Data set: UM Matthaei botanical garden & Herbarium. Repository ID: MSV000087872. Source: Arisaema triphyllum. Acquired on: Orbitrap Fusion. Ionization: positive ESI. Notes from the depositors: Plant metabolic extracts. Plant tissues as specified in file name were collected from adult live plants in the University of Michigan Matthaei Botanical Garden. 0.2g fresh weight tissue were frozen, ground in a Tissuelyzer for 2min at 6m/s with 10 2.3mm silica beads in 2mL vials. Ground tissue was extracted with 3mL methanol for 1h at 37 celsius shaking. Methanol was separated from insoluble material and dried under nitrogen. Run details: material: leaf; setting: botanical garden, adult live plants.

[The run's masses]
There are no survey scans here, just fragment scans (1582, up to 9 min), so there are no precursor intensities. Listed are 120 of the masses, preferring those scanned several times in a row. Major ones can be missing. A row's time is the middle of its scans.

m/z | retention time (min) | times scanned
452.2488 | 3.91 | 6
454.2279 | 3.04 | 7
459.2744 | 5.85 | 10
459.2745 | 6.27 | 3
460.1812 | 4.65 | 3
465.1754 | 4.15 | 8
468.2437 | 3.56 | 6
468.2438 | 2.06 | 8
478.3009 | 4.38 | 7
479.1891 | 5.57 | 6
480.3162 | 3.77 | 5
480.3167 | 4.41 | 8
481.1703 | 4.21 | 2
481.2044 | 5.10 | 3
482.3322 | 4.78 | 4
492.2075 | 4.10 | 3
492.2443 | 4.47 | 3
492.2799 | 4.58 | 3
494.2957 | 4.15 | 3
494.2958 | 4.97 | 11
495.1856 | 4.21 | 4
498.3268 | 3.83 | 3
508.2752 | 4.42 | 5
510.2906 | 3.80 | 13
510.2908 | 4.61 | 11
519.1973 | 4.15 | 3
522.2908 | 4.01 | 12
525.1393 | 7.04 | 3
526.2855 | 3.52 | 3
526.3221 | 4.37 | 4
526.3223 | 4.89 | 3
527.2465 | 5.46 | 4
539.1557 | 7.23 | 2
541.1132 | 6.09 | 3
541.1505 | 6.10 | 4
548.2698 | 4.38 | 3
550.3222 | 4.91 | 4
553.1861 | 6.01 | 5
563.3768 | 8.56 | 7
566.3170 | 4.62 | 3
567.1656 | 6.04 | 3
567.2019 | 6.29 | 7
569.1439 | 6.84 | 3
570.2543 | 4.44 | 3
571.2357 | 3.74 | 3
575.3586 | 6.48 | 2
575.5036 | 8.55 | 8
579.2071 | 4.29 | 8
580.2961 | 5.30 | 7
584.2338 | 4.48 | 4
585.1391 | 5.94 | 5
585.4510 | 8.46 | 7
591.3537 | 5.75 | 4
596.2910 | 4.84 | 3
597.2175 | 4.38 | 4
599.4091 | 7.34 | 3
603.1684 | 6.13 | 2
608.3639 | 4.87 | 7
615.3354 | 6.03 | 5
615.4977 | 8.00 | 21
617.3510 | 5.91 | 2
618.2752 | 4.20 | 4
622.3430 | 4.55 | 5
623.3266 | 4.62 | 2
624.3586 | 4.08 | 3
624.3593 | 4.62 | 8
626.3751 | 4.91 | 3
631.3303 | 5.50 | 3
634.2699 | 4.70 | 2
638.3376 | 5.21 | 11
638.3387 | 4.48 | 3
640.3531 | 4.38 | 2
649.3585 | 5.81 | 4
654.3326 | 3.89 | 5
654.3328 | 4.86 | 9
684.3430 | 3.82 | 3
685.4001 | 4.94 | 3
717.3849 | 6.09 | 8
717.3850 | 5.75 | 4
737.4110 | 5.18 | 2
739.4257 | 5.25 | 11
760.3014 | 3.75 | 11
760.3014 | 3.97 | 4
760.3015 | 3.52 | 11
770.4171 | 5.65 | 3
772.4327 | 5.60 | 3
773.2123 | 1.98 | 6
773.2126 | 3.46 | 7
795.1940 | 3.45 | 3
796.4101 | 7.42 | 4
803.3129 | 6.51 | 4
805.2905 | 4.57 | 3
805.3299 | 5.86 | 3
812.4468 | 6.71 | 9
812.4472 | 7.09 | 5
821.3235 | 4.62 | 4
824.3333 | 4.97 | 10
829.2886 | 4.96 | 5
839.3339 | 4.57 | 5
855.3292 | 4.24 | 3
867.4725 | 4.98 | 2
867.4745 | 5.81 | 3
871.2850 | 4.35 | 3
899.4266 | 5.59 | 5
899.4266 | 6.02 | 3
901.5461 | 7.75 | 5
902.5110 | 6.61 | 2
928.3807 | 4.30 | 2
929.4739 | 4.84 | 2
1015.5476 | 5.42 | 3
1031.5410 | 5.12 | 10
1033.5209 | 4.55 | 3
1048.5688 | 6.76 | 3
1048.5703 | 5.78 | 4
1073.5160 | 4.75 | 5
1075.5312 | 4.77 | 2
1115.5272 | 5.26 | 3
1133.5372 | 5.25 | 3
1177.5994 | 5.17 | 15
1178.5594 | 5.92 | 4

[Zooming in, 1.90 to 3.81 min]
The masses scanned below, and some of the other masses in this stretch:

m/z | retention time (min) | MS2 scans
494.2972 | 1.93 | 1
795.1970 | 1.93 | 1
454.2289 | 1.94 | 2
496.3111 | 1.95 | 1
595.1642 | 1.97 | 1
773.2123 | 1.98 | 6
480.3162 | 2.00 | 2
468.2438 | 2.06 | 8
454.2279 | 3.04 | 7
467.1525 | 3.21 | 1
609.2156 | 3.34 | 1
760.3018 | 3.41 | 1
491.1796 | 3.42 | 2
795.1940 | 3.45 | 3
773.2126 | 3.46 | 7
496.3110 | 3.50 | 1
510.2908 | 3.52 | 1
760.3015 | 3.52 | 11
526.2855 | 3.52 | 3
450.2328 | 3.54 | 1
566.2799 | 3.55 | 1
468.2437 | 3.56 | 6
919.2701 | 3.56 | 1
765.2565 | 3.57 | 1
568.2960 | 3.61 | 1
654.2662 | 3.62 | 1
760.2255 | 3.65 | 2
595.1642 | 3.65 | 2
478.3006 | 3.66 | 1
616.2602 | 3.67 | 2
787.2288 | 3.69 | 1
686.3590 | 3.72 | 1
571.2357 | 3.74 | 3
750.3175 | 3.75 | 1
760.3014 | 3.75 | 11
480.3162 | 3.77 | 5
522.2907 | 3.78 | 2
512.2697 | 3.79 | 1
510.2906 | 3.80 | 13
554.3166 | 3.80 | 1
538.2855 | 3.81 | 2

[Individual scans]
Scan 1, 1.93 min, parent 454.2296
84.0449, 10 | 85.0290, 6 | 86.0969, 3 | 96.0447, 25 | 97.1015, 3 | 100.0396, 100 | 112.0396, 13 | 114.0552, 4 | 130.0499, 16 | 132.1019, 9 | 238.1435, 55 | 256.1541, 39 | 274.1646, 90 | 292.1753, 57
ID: Ion C19H36NO11+, likely [M+H]+ of C19H35NO11; structure open. Confidence 0.75.
Fragment ions: 292.1753 C13H26NO6+ | 274.1646 C13H24NO5+ | 256.1541 C13H22NO4+ | 238.1435 C13H20NO3+ | 132.1019 C6H14NO2+ | 130.0499 C5H8NO3+ | 112.0396 C5H6NO2+ | 100.0396 C4H6NO2+ | 96.0447 C5H6NO+ | 85.0290 C4H5O2+ | 84.0449 C4H6NO+

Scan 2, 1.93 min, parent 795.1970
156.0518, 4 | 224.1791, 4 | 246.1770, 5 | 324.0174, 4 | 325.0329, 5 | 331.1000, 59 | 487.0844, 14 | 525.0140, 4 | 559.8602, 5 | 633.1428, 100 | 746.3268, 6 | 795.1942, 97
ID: Ion C33H40NaO21+, likely [M+Na]+ of C33H40O21; structure open. Confidence 0.99. Class: Flavonoids.
Chance of each structure for C33H40O21 [M+Na]+: quercetin 3-rutinoside-7-galactoside, CC1OC(OCC2OC(Oc3c(-c4ccc(O)c(O)c4)oc4cc(OC5OC(CO)C(O)C(O)C5O)cc(O)c4c3=O)C(O)C(O)C2O)C(O)C(O)C1O 0.15 | CC1OC(Oc2cc(O)c3c(=O)c(OC4OC(CO)C(O)C(O)C4O)c(-c4ccc(O)c(O)c4)oc3c2)C(O)C(O)C1OC1OC(CO)C(O)C(O)C1O 0.06 | something else 0.79
Fragment ions: 795.1942 precursor | 633.1428 C27H30NaO16+ | 487.0844 C21H20NaO12+ | 331.1000 C12H20NaO9+

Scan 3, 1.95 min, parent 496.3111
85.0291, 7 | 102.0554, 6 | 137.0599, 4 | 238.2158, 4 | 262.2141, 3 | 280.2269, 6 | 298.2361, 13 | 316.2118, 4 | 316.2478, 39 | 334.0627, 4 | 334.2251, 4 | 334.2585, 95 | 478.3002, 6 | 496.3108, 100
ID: Ion C23H46NO10+, likely [M+H]+ of C23H45NO10; structure open. Confidence 0.98.
Fragment ions: 496.3108 precursor | 478.3002 C23H44NO9+ (loss of H2O) | 334.2585 C17H36NO5+ | 316.2478 C17H34NO4+ | 316.2118 C16H30NO5+ | 238.2158 C15H28NO+ | 137.0599 C8H9O2+ | 102.0554 C4H8NO2+ | 85.0291 C4H5O2+

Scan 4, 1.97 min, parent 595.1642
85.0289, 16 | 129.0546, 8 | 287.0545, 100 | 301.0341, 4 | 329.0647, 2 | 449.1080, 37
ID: Composition C27H31O15+; not identified further. Confidence 1.00. Class: Flavonoids.
Fragment ions: 449.1080 C21H21O11+ | 301.0341 C15H9O7+ | 287.0545 C15H11O6+ | 129.0546 C6H9O3+ | 85.0289 C4H5O2+

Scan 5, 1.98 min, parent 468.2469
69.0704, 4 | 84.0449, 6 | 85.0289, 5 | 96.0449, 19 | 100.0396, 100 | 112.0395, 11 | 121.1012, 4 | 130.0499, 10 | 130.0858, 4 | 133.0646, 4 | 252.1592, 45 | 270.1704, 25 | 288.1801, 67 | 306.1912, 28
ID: By mass alone: 130.0499 C5H8NO3+, 112.0395 C5H6NO2+, 100.0396 C4H6NO2+, 96.0449 C5H6NO+, 85.0289 C4H5O2+, 84.0449 C4H6NO+. Formula candidates: C24H35N3NaO5+, score 0.09. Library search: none.

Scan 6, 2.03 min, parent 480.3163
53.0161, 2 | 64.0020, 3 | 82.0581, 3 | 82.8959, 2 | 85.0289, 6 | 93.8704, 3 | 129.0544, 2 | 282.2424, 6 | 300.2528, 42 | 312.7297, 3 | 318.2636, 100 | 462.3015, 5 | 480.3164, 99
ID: Ion C23H46NO9+, likely [M+H]+ of C23H45NO9; structure open. Confidence 0.88. Class: Fatty Acyls.
Fragment ions: 480.3164 precursor | 318.2636 C17H36NO4+ | 300.2528 C17H34NO3+ | 282.2424 C17H32NO2+ | 85.0289 C4H5O2+

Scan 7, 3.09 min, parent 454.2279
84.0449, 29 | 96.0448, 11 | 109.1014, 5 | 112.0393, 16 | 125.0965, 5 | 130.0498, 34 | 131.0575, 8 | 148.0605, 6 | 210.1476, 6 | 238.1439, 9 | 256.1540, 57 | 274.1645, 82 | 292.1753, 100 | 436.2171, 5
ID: Composition C19H36NO11+; not identified further. Confidence 0.96.
Fragment ions: 436.2171 C19H34NO10+ (loss of H2O) | 292.1753 C13H26NO6+ | 274.1645 C13H24NO5+ | 256.1540 C13H22NO4+ | 238.1439 C13H20NO3+ | 148.0605 C5H10NO4+ | 130.0498 C5H8NO3+ | 125.0965 C8H13O+ | 112.0393 C5H6NO2+ | 109.1014 C8H13+ | 96.0448 C5H6NO+ | 84.0449 C4H6NO+

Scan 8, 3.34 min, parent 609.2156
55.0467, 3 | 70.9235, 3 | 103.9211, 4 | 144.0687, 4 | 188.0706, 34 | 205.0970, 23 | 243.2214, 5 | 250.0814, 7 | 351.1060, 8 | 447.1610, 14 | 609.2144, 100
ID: Composition C27H38NaO14+; not identified further. This scan alone may not settle the call.

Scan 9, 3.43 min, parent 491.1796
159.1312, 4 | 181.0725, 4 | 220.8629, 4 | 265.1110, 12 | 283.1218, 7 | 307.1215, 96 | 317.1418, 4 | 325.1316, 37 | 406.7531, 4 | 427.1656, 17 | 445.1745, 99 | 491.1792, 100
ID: Mass differences fit CH2O2 to 445.1745. Formula candidates: C19H31N4O9S+, score 0.26. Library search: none.

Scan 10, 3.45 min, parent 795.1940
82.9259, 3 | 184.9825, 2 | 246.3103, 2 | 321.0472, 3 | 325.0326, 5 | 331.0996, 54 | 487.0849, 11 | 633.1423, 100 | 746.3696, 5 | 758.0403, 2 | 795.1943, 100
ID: Ion C33H40NaO21+, likely [M+Na]+ of C33H40O21; structure open. Confidence 0.99. Class: Flavonoids.
Chance of each structure for C33H40O21 [M+Na]+: quercetin 3-rutinoside-7-galactoside, CC1OC(OCC2OC(Oc3c(-c4ccc(O)c(O)c4)oc4cc(OC5OC(CO)C(O)C(O)C5O)cc(O)c4c3=O)C(O)C(O)C2O)C(O)C(O)C1O 0.15 | CC1OC(Oc2cc(O)c3c(=O)c(OC4OC(CO)C(O)C(O)C4O)c(-c4ccc(O)c(O)c4)oc3c2)C(O)C(O)C1OC1OC(CO)C(O)C(O)C1O 0.06 | something else 0.79
Fragment ions: 795.1943 precursor | 633.1423 C27H30NaO16+ | 487.0849 C21H20NaO12+ | 331.0996 C12H20NaO9+ | 325.0326 C15H10NaO7+

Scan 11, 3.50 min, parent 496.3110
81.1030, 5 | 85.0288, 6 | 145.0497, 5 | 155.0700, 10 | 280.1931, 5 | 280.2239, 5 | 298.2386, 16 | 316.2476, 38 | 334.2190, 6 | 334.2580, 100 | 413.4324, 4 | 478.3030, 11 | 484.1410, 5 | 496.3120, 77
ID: Ion C23H46NO10+, likely [M+H]+ of C23H45NO10; structure open. Confidence 0.96.
Fragment ions: 496.3120 precursor | 478.3030 C23H44NO9+ (loss of H2O) | 334.2580 C17H36NO5+ | 316.2476 C17H34NO4+ | 298.2386 C17H32NO3+ | 155.0700 C8H11O3+ | 145.0497 C6H9O4+ | 85.0288 C4H5O2+

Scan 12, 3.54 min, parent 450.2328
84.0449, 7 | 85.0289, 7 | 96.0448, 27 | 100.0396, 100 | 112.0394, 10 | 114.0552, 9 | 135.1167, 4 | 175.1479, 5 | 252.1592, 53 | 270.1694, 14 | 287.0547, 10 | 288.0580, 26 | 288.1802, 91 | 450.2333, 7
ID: Ion formula probably C20H36NO10+. Confidence 0.59.
Chance of each structure for C20H35NO10 [M+H]+: CC(C)CC1CC(=O)N(C2CC(O)C(OC3OC(CO)C(O)C(O)C3O)C(CO)O2)C1 0.14 | something else 0.86
Fragment ions: 450.2333 precursor | 288.1802 C14H26NO5+ | 270.1694 C14H24NO4+ | 252.1592 C14H22NO3+ | 175.1479 C13H19+ | 135.1167 C10H15+ | 114.0552 C5H8NO2+ | 112.0394 C5H6NO2+ | 100.0396 C4H6NO2+ | 96.0448 C5H6NO+ | 85.0289 C4H5O2+ | 84.0449 C4H6NO+

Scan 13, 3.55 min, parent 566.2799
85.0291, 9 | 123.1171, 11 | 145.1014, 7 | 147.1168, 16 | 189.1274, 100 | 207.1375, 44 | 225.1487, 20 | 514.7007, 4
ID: Best formula C25H40O13 as [M+NH4]+; not identified further.
Fragment ions: 225.1487 C13H21O3+ | 207.1375 C13H19O2+ | 189.1274 C13H17O+ | 147.1168 C11H15+ | 145.1014 C11H13+ | 123.1171 C9H15+ | 85.0291 C4H5O2+

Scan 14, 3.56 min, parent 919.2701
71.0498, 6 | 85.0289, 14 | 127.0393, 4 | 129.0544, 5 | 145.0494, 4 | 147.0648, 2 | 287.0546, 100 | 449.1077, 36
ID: Ion C39H51O25+, likely [M+H]+ of C39H50O25; structure open. Confidence 0.96. Class: Flavonoids.
Chance of each structure for C39H50O25 [M+H]+: CC1OC(Oc2cc(O)c3c(=O)c(OC4OC(CO)C(O)C(O)C4OC4OC(CO)C(O)C(O)C4OC4OC(CO)C(O)C(O)C4O)c(-c4ccc(O)cc4)oc3c2)C(O)C(O)C1O 0.08 | CC1OC(OCC2OC(Oc3c(-c4ccc(O)cc4)oc4cc(OC5OC(CO)C(O)C(O)C5O)cc(O)c4c3=O)C(O)C(OC3OC(CO)C(O)C(O)C3O)C2O)C(O)C(O)C1O 0.04 | something else 0.88
Fragment ions: 449.1077 C21H21O11+ | 287.0546 C15H11O6+ | 145.0494 C6H9O4+ | 129.0544 C6H9O3+ | 127.0393 C6H7O3+ | 85.0289 C4H5O2+ | 71.0498 C4H7O+

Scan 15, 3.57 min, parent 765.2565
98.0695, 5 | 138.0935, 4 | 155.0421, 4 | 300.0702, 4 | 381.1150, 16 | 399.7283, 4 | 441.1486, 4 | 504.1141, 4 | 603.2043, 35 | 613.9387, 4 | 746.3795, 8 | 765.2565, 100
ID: [M+Na]+ of C34H46O18; a weak lead is Eleutheroside E, COc1cc(C2OCC3C(c4cc(OC)c(OC5OC(CO)C(O)C(O)C5O)c(OC)c4)OCC23)cc(OC)c1OC1OC(CO)C(O)C(O)C1O or something close to it. Confidence 0.65.
Fragment ions: 765.2565 precursor | 603.2043 C28H36NaO13+ | 381.1150 C16H22NaO9+

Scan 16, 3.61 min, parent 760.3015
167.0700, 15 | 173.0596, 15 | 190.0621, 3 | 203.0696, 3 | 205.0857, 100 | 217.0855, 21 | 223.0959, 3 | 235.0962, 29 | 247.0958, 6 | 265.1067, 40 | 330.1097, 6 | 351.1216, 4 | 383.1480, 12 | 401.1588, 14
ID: Appears at about the same time as scan 15, and together they fit one molecule, C34H46O18, as [M+Na]+ there and [M+NH4]+ here. Level 2: Eleutheroside E | C34H46O18 | [M+NH4]+ | COc1cc(C2OCC3C(c4cc(OC)c(OC5OC(CO)C(O)C(O)C5O)c(OC)c4)OCC23)cc(OC)c1OC1OC(CO)C(O)C(O)C1O Isomers are not excluded.
Fragment ions: 401.1588 C22H25O7+ | 383.1480 C22H23O6+ | 351.1216 C21H19O5+ | 265.1067 C14H17O5+ | 247.0958 C14H15O4+ | 235.0962 C13H15O4+ | 217.0855 C13H13O3+ | 205.0857 C12H13O3+ | 203.0696 C12H11O3+ | 173.0596 C11H9O2+ | 167.0700 C9H11O3+

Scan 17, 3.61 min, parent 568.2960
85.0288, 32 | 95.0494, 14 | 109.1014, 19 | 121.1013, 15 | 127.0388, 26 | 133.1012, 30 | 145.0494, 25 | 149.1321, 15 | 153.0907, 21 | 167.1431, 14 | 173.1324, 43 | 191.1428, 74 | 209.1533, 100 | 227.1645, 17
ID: Ion C25H46NO13+, likely [M+NH4]+ of C25H42O13; structure open. Confidence 0.98.
Fragment ions: 227.1645 C13H23O3+ | 209.1533 C13H21O2+ | 191.1428 C13H19O+ | 173.1324 C13H17+ | 167.1431 C11H19O+ | 153.0907 C9H13O2+ | 149.1321 C11H17+ | 145.0494 C6H9O4+ | 133.1012 C10H13+ | 127.0388 C6H7O3+ | 121.1013 C9H13+ | 109.1014 C8H13+ | 95.0494 C6H7O+ | 85.0288 C4H5O2+

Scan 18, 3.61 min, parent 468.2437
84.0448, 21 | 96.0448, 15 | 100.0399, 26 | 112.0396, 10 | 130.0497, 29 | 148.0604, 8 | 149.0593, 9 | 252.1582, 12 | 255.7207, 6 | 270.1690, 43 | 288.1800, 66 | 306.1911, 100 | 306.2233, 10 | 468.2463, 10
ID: Composition C20H38NO11+; not identified further. Confidence 0.98.
Fragment ions: 468.2463 precursor | 306.1911 C14H28NO6+ | 288.1800 C14H26NO5+ | 270.1690 C14H24NO4+ | 149.0593 C9H9O2+ | 148.0604 C5H10NO4+ | 130.0497 C5H8NO3+ | 112.0396 C5H6NO2+ | 100.0399 C4H6NO2+ | 96.0448 C5H6NO+ | 84.0448 C4H6NO+

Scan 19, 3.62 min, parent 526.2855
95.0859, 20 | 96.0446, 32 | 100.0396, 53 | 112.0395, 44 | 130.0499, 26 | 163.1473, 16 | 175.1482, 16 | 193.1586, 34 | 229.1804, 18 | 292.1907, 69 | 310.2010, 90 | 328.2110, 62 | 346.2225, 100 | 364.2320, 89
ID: Ion C23H44NO12+, likely [M+H]+ of C23H43NO12; structure open. Confidence 0.94. Class: Fatty Acyls.
Fragment ions: 364.2320 C17H34NO7+ | 346.2225 C17H32NO6+ | 328.2110 C17H30NO5+ | 229.1804 C13H25O3+ | 193.1586 C13H21O+ | 175.1482 C13H19+ | 163.1473 C12H19+ | 130.0499 C5H8NO3+ | 112.0395 C5H6NO2+ | 100.0396 C4H6NO2+ | 96.0446 C5H6NO+ | 95.0859 C7H11+

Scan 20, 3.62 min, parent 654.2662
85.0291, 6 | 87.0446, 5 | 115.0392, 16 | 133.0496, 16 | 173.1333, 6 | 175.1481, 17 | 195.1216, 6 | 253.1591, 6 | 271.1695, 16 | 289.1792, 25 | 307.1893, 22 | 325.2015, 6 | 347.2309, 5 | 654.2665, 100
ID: By mass alone: 133.0496 C5H9O4+, 115.0392 C5H7O3+, 87.0446 C4H7O2+. No formula scored well. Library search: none.

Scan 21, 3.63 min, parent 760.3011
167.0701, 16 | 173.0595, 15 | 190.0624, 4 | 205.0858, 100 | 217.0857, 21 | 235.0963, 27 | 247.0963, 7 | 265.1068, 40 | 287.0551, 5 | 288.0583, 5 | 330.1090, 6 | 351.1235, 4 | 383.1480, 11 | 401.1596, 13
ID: Comes out with scan 15, and the two masses fit one molecule, C34H46O18, as [M+Na]+ there and [M+NH4]+ here. [M+NH4]+, C34H46O18, COc1cc(C2OCC3C(c4cc(OC)c(OC5OC(CO)C(O)C(O)C5O)c(OC)c4)OCC23)cc(OC)c1OC1OC(CO)C(O)C(O)C1O, Eleutheroside E [level 2] Isomers are not excluded.
Fragment ions: 401.1596 C22H25O7+ | 383.1480 C22H23O6+ | 351.1235 C21H19O5+ | 265.1068 C14H17O5+ | 247.0963 C14H15O4+ | 235.0963 C13H15O4+ | 217.0857 C13H13O3+ | 205.0858 C12H13O3+ | 173.0595 C11H9O2+ | 167.0701 C9H11O3+

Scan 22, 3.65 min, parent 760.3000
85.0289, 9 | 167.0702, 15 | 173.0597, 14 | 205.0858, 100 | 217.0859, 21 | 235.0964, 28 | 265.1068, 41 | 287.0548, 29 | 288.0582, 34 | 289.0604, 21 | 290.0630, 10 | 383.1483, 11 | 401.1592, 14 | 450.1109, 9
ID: [M+NH4]+ of C34H46O18: Eleutheroside E, COc1cc(C2OCC3C(c4cc(OC)c(OC5OC(CO)C(O)C(O)C5O)c(OC)c4)OCC23)cc(OC)c1OC1OC(CO)C(O)C(O)C1O, or an isomer much like it. Confidence 1.00. Class: Lignan glycosides.
Chance of each structure for C34H46O18 [M+NH4]+: Eleutheroside E, COc1cc(C2OCC3C(c4cc(OC)c(OC5OC(CO)C(O)C(O)C5O)c(OC)c4)OCC23)cc(OC)c1OC1OC(CO)C(O)C(O)C1O 0.25 | something else 0.75
Fragment ions: 401.1592 C22H25O7+ | 383.1483 C22H23O6+ | 287.0548 C15H11O6+ | 265.1068 C14H17O5+ | 235.0964 C13H15O4+ | 217.0859 C13H13O3+ | 205.0858 C12H13O3+ | 173.0597 C11H9O2+ | 167.0702 C9H11O3+ | 85.0289 C4H5O2+

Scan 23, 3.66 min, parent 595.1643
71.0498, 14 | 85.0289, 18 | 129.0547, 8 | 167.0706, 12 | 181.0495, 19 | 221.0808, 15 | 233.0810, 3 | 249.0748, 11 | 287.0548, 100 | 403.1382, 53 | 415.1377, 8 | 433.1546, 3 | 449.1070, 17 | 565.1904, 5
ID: Composition C27H31O15+; not identified further. Confidence 1.00. Class: Flavonoids.
Fragment ions: 449.1070 C21H21O11+ | 415.1377 C22H23O8+ | 403.1382 C21H23O8+ | 287.0548 C15H11O6+ | 249.0748 C13H13O5+ | 221.0808 C12H13O4+ | 181.0495 C9H9O4+ | 167.0706 C9H11O3+ | 129.0547 C6H9O3+ | 85.0289 C4H5O2+ | 71.0498 C4H7O+

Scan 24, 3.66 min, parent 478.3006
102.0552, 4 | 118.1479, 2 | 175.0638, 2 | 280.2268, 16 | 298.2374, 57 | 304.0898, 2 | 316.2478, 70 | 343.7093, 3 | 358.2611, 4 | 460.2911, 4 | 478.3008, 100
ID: Ion formula probably C23H44NO9+. Confidence 0.90.
Fragment ions: 478.3008 precursor | 460.2911 C23H42NO8+ (loss of H2O) | 316.2478 C17H34NO4+ | 298.2374 C17H32NO3+ | 280.2268 C17H30NO2+ | 102.0552 C4H8NO2+

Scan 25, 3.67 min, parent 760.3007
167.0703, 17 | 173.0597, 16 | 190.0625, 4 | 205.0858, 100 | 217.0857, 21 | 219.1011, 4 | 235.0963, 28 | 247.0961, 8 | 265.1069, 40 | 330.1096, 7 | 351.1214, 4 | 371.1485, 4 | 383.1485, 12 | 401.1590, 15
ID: Putatively Eleutheroside E (C34H46O18, [M+NH4]+): COc1cc(C2OCC3C(c4cc(OC)c(OC5OC(CO)C(O)C(O)C5O)c(OC)c4)OCC23)cc(OC)c1OC1OC(CO)C(O)C(O)C1O A positional isomer or stereoisomer could give the same spectrum. (Lignans, neolignans and related compounds / Lignan glycosides).
Fragment ions: 401.1590 C22H25O7+ | 383.1485 C22H23O6+ | 371.1485 C21H23O6+ | 351.1214 C21H19O5+ | 265.1069 C14H17O5+ | 247.0961 C14H15O4+ | 235.0963 C13H15O4+ | 219.1011 C13H15O3+ | 217.0857 C13H13O3+ | 205.0858 C12H13O3+ | 173.0597 C11H9O2+ | 167.0703 C9H11O3+

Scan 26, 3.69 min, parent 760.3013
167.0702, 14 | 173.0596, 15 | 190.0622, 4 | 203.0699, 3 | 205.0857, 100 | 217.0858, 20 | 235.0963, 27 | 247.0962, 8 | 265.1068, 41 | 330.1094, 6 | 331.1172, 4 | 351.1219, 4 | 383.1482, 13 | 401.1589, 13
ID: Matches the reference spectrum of Eleutheroside E. Formula C34H46O18, ion [M+NH4]+, structure COc1cc(C2OCC3C(c4cc(OC)c(OC5OC(CO)C(O)C(O)C5O)c(OC)c4)OCC23)cc(OC)c1OC1OC(CO)C(O)C(O)C1O. Regioisomers cannot be ruled out by MS2. Compound class: Lignan glycosides.
Fragment ions: 401.1589 C22H25O7+ | 383.1482 C22H23O6+ | 351.1219 C21H19O5+ | 331.1172 C18H19O6+ | 265.1068 C14H17O5+ | 247.0962 C14H15O4+ | 235.0963 C13H15O4+ | 217.0858 C13H13O3+ | 205.0857 C12H13O3+ | 203.0699 C12H11O3+ | 173.0596 C11H9O2+ | 167.0702 C9H11O3+

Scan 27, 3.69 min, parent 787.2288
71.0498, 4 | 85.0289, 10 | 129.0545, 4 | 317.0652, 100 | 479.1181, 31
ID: Ion C34H43O21+, likely [M+H]+ of C34H42O21; structure open. Confidence 0.99.
Chance of each structure for C34H42O21 [M+H]+: COc1cc(-c2oc3cc(OC4OC(CO)C(O)C(O)C4O)cc(O)c3c(=O)c2OC2OC(COC3OC(C)C(O)C(O)C3O)C(O)C(O)C2O)ccc1O 0.12 | COc1cc(-c2oc3cc(OC4OC(CO)C(O)C(O)C4O)cc(O)c3c(=O)c2OC2OC(CO)C(O)C(O)C2OC2OC(C)C(O)C(O)C2O)ccc1O 0.06 | COc1cc(-c2oc3cc(OC4OC(COC5OC(C)C(O)C(O)C5O)C(O)C(O)C4O)cc(O)c3c(=O)c2OC2OC(CO)C(O)C(O)C2O)ccc1O 0.05 | COc1ccc(-c2oc3cc(OC4OC(CO)C(O)C(O)C4O)cc(O)c3c(=O)c2OC2OC(COC3OC(C)C(O)C(O)C3O)C(O)C(O)C2O)cc1O 0.05 | something else 0.72
Fragment ions: 479.1181 C22H23O12+ | 317.0652 C16H13O7+ | 129.0545 C6H9O3+ | 85.0289 C4H5O2+ | 71.0498 C4H7O+

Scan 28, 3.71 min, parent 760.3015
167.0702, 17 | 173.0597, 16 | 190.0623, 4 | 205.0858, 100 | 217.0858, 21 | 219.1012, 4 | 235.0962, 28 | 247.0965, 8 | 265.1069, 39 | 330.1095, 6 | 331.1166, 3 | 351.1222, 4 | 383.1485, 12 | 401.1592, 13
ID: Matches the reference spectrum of Eleutheroside E. Formula C34H46O18, ion [M+NH4]+, structure COc1cc(C2OCC3C(c4cc(OC)c(OC5OC(CO)C(O)C(O)C5O)c(OC)c4)OCC23)cc(OC)c1OC1OC(CO)C(O)C(O)C1O. Isomers are not excluded. Belongs to Lignans, neolignans and related compounds / Lignan glycosides.
Fragment ions: 401.1592 C22H25O7+ | 383.1485 C22H23O6+ | 351.1222 C21H19O5+ | 331.1166 C18H19O6+ | 265.1069 C14H17O5+ | 247.0965 C14H15O4+ | 235.0962 C13H15O4+ | 219.1012 C13H15O3+ | 217.0858 C13H13O3+ | 205.0858 C12H13O3+ | 173.0597 C11H9O2+ | 167.0702 C9H11O3+

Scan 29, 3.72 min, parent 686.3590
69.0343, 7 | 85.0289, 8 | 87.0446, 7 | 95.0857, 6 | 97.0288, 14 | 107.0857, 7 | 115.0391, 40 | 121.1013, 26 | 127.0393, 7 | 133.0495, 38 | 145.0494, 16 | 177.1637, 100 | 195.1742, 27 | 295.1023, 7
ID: Ion C30H56NO16+, likely [M+NH4]+ of C30H52O16; structure open. Confidence 0.97.
Fragment ions: 295.1023 C11H19O9+ | 195.1742 C13H23O+ | 177.1637 C13H21+ | 145.0494 C6H9O4+ | 133.0495 C5H9O4+ | 127.0393 C6H7O3+ | 121.1013 C9H13+ | 115.0391 C5H7O3+ | 107.0857 C8H11+ | 97.0288 C5H5O2+ | 95.0857 C7H11+ | 87.0446 C4H7O2+ | 85.0289 C4H5O2+ | 69.0343 C4H5O+

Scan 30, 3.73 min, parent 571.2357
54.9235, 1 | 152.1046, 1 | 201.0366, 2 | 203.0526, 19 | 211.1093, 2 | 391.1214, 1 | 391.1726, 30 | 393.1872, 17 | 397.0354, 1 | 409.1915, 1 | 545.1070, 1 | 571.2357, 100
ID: Ion C25H40NaO13+, likely [M+Na]+ of C25H40O13; structure open. Confidence 0.98.
Chance of each structure for C25H40O13 [M+Na]+: CC(C=CC1C(COC2OC(CO)C(O)C(O)C2O)=CC(=O)CC1(C)C)OC1OC(CO)C(O)C(O)C1O 0.10 | something else 0.90
Fragment ions: 571.2357 precursor | 393.1872 C19H30NaO7+ | 391.1726 C19H28NaO7+ | 391.1214 C14H24NaO11+ | 211.1093 C13H16NaO+ | 203.0526 C6H12NaO6+ | 201.0366 C6H10NaO6+

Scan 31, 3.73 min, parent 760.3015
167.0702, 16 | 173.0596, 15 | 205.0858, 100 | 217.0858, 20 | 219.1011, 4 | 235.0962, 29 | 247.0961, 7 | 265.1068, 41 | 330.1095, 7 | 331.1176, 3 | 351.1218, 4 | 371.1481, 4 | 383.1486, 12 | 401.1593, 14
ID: [M+NH4]+, C34H46O18, COc1cc(C2OCC3C(c4cc(OC)c(OC5OC(CO)C(O)C(O)C5O)c(OC)c4)OCC23)cc(OC)c1OC1OC(CO)C(O)C(O)C1O, Eleutheroside E [level 2] Regioisomers cannot be ruled out by MS2. (Lignans, neolignans and related compounds / Lignan glycosides).
Fragment ions: 401.1593 C22H25O7+ | 383.1486 C22H23O6+ | 371.1481 C21H23O6+ | 351.1218 C21H19O5+ | 331.1176 C18H19O6+ | 265.1068 C14H17O5+ | 247.0961 C14H15O4+ | 235.0962 C13H15O4+ | 219.1011 C13H15O3+ | 217.0858 C13H13O3+ | 205.0858 C12H13O3+ | 173.0596 C11H9O2+ | 167.0702 C9H11O3+

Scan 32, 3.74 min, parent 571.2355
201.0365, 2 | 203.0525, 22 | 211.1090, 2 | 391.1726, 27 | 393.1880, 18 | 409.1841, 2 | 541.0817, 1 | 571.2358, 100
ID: Ion C25H40NaO13+, likely [M+Na]+ of C25H40O13; structure open. Confidence 0.99.
Chance of each structure for C25H40O13 [M+Na]+: CC(C=CC1C(COC2OC(CO)C(O)C(O)C2O)=CC(=O)CC1(C)C)OC1OC(CO)C(O)C(O)C1O 0.10 | something else 0.90
Fragment ions: 571.2358 precursor | 409.1841 C19H30NaO8+ | 393.1880 C19H30NaO7+ | 391.1726 C19H28NaO7+ | 211.1090 C13H16NaO+ | 203.0525 C6H12NaO6+ | 201.0365 C6H10NaO6+

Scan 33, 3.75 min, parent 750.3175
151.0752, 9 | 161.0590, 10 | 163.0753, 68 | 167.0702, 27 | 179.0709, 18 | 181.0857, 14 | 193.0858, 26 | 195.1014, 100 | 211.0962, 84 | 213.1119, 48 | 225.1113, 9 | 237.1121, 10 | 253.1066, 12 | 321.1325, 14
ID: Ion C33H52NO18+, likely [M+NH4]+ of C33H48O18; structure open. Confidence 0.97.
Fragment ions: 321.1325 C17H21O6+ | 253.1066 C13H17O5+ | 237.1121 C13H17O4+ | 225.1113 C12H17O4+ | 213.1119 C11H17O4+ | 211.0962 C11H15O4+ | 195.1014 C11H15O3+ | 193.0858 C11H13O3+ | 181.0857 C10H13O3+ | 179.0709 C10H11O3+ | 167.0702 C9H11O3+ | 163.0753 C10H11O2+ | 161.0590 C10H9O2+ | 151.0752 C9H11O2+

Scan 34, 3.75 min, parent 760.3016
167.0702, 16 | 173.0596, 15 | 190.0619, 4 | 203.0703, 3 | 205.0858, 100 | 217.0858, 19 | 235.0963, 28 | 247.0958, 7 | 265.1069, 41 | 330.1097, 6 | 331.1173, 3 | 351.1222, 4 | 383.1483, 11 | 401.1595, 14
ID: Eleutheroside E, C34H46O18, [M+NH4]+, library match (level 2). SMILES COc1cc(C2OCC3C(c4cc(OC)c(OC5OC(CO)C(O)C(O)C5O)c(OC)c4)OCC23)cc(OC)c1OC1OC(CO)C(O)C(O)C1O A positional isomer or stereoisomer could give the same spectrum. Compound class: Lignans, neolignans and related compounds > Lignan glycosides.
Fragment ions: 401.1595 C22H25O7+ | 383.1483 C22H23O6+ | 351.1222 C21H19O5+ | 331.1173 C18H19O6+ | 265.1069 C14H17O5+ | 247.0958 C14H15O4+ | 235.0963 C13H15O4+ | 217.0858 C13H13O3+ | 205.0858 C12H13O3+ | 203.0703 C12H11O3+ | 173.0596 C11H9O2+ | 167.0702 C9H11O3+

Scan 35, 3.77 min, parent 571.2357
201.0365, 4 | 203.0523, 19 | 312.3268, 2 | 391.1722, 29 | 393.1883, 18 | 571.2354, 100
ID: Ion C25H40NaO13+, likely [M+Na]+ of C25H40O13; structure open. Confidence 0.99.
Chance of each structure for C25H40O13 [M+Na]+: CC(C=CC1C(COC2OC(CO)C(O)C(O)C2O)=CC(=O)CC1(C)C)OC1OC(CO)C(O)C(O)C1O 0.10 | something else 0.90
Fragment ions: 571.2354 precursor | 393.1883 C19H30NaO7+ | 391.1722 C19H28NaO7+ | 203.0523 C6H12NaO6+ | 201.0365 C6H10NaO6+

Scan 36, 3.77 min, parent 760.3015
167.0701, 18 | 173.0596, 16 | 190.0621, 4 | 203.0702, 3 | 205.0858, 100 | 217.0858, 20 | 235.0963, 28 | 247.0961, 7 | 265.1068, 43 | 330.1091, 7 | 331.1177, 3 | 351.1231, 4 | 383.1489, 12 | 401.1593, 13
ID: [M+NH4]+, C34H46O18, COc1cc(C2OCC3C(c4cc(OC)c(OC5OC(CO)C(O)C(O)C5O)c(OC)c4)OCC23)cc(OC)c1OC1OC(CO)C(O)C(O)C1O, Eleutheroside E [level 2] No standard was run, so an isomer is possible. Compound class: Lignan glycosides.
Fragment ions: 401.1593 C22H25O7+ | 383.1489 C22H23O6+ | 351.1231 C21H19O5+ | 331.1177 C18H19O6+ | 265.1068 C14H17O5+ | 247.0961 C14H15O4+ | 235.0963 C13H15O4+ | 217.0858 C13H13O3+ | 205.0858 C12H13O3+ | 203.0702 C12H11O3+ | 173.0596 C11H9O2+ | 167.0701 C9H11O3+

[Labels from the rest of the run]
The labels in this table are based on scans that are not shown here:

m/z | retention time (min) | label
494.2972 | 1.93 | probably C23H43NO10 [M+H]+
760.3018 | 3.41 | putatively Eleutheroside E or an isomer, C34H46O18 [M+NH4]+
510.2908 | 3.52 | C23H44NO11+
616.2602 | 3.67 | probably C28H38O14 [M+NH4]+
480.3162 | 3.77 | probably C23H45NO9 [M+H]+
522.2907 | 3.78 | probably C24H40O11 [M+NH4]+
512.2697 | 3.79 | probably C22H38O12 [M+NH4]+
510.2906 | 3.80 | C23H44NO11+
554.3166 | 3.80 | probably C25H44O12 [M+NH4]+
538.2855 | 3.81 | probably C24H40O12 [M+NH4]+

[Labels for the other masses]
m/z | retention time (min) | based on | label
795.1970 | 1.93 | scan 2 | probably C33H40O21 [M+Na]+
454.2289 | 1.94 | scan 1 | probably C19H35NO11 [M+H]+
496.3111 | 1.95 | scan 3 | probably C23H45NO10 [M+H]+
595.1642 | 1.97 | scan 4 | C27H31O15+
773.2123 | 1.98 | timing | probably [M+H]+ of the molecule that gives 795.1970 (C33H40O21)
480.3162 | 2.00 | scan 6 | probably C23H45NO9 [M+H]+
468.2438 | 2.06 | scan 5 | unknown
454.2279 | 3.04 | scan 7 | C19H36NO11+
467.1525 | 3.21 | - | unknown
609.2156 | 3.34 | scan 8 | probably C27H38NaO14+
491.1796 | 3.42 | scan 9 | unknown
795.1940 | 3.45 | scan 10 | probably C33H40O21 [M+Na]+
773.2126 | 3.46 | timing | probably [M+H]+ of the molecule that gives 795.1940 (C33H40O21)
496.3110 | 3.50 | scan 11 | probably C23H45NO10 [M+H]+
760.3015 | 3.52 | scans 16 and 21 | putatively Eleutheroside E or an isomer, C34H46O18 [M+NH4]+
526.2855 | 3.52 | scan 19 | probably C23H43NO12 [M+H]+
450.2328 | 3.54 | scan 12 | tentatively C20H36NO10+
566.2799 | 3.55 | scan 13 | probably C25H40O13 [M+NH4]+
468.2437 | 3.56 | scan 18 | C20H38NO11+
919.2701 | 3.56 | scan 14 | probably C39H50O25 [M+H]+
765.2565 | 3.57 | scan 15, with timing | probably [M+Na]+ of the molecule that gives 760.3015 (putatively Eleutheroside E or an isomer)
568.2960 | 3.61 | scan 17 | probably C25H42O13 [M+NH4]+
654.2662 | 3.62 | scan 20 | unknown
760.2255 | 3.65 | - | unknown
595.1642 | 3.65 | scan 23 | C27H31O15+
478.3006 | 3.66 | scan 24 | tentatively C23H44NO9+
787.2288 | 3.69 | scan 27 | probably C34H42O21 [M+H]+
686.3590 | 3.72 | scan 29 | probably C30H52O16 [M+NH4]+
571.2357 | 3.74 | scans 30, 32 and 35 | probably C25H40O13 [M+Na]+
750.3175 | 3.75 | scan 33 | probably C33H48O18 [M+NH4]+
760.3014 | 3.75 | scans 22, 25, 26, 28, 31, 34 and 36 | Eleutheroside E or an isomer, C34H46O18 [M+NH4]+

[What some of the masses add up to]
- At 1.93 min, 2 masses probably come from one molecule, C33H40O21: 795.1970 [M+Na]+ and 773.2123 [M+H]+.
- At 3.45 min, 2 masses probably come from one molecule, C33H40O21: 795.1940 [M+Na]+ and 773.2126 [M+H]+.
- At 3.52 min, 2 masses probably come from one molecule, putatively Eleutheroside E or an isomer (C34H46O18): 760.3015 [M+NH4]+ and 765.2565 [M+Na]+.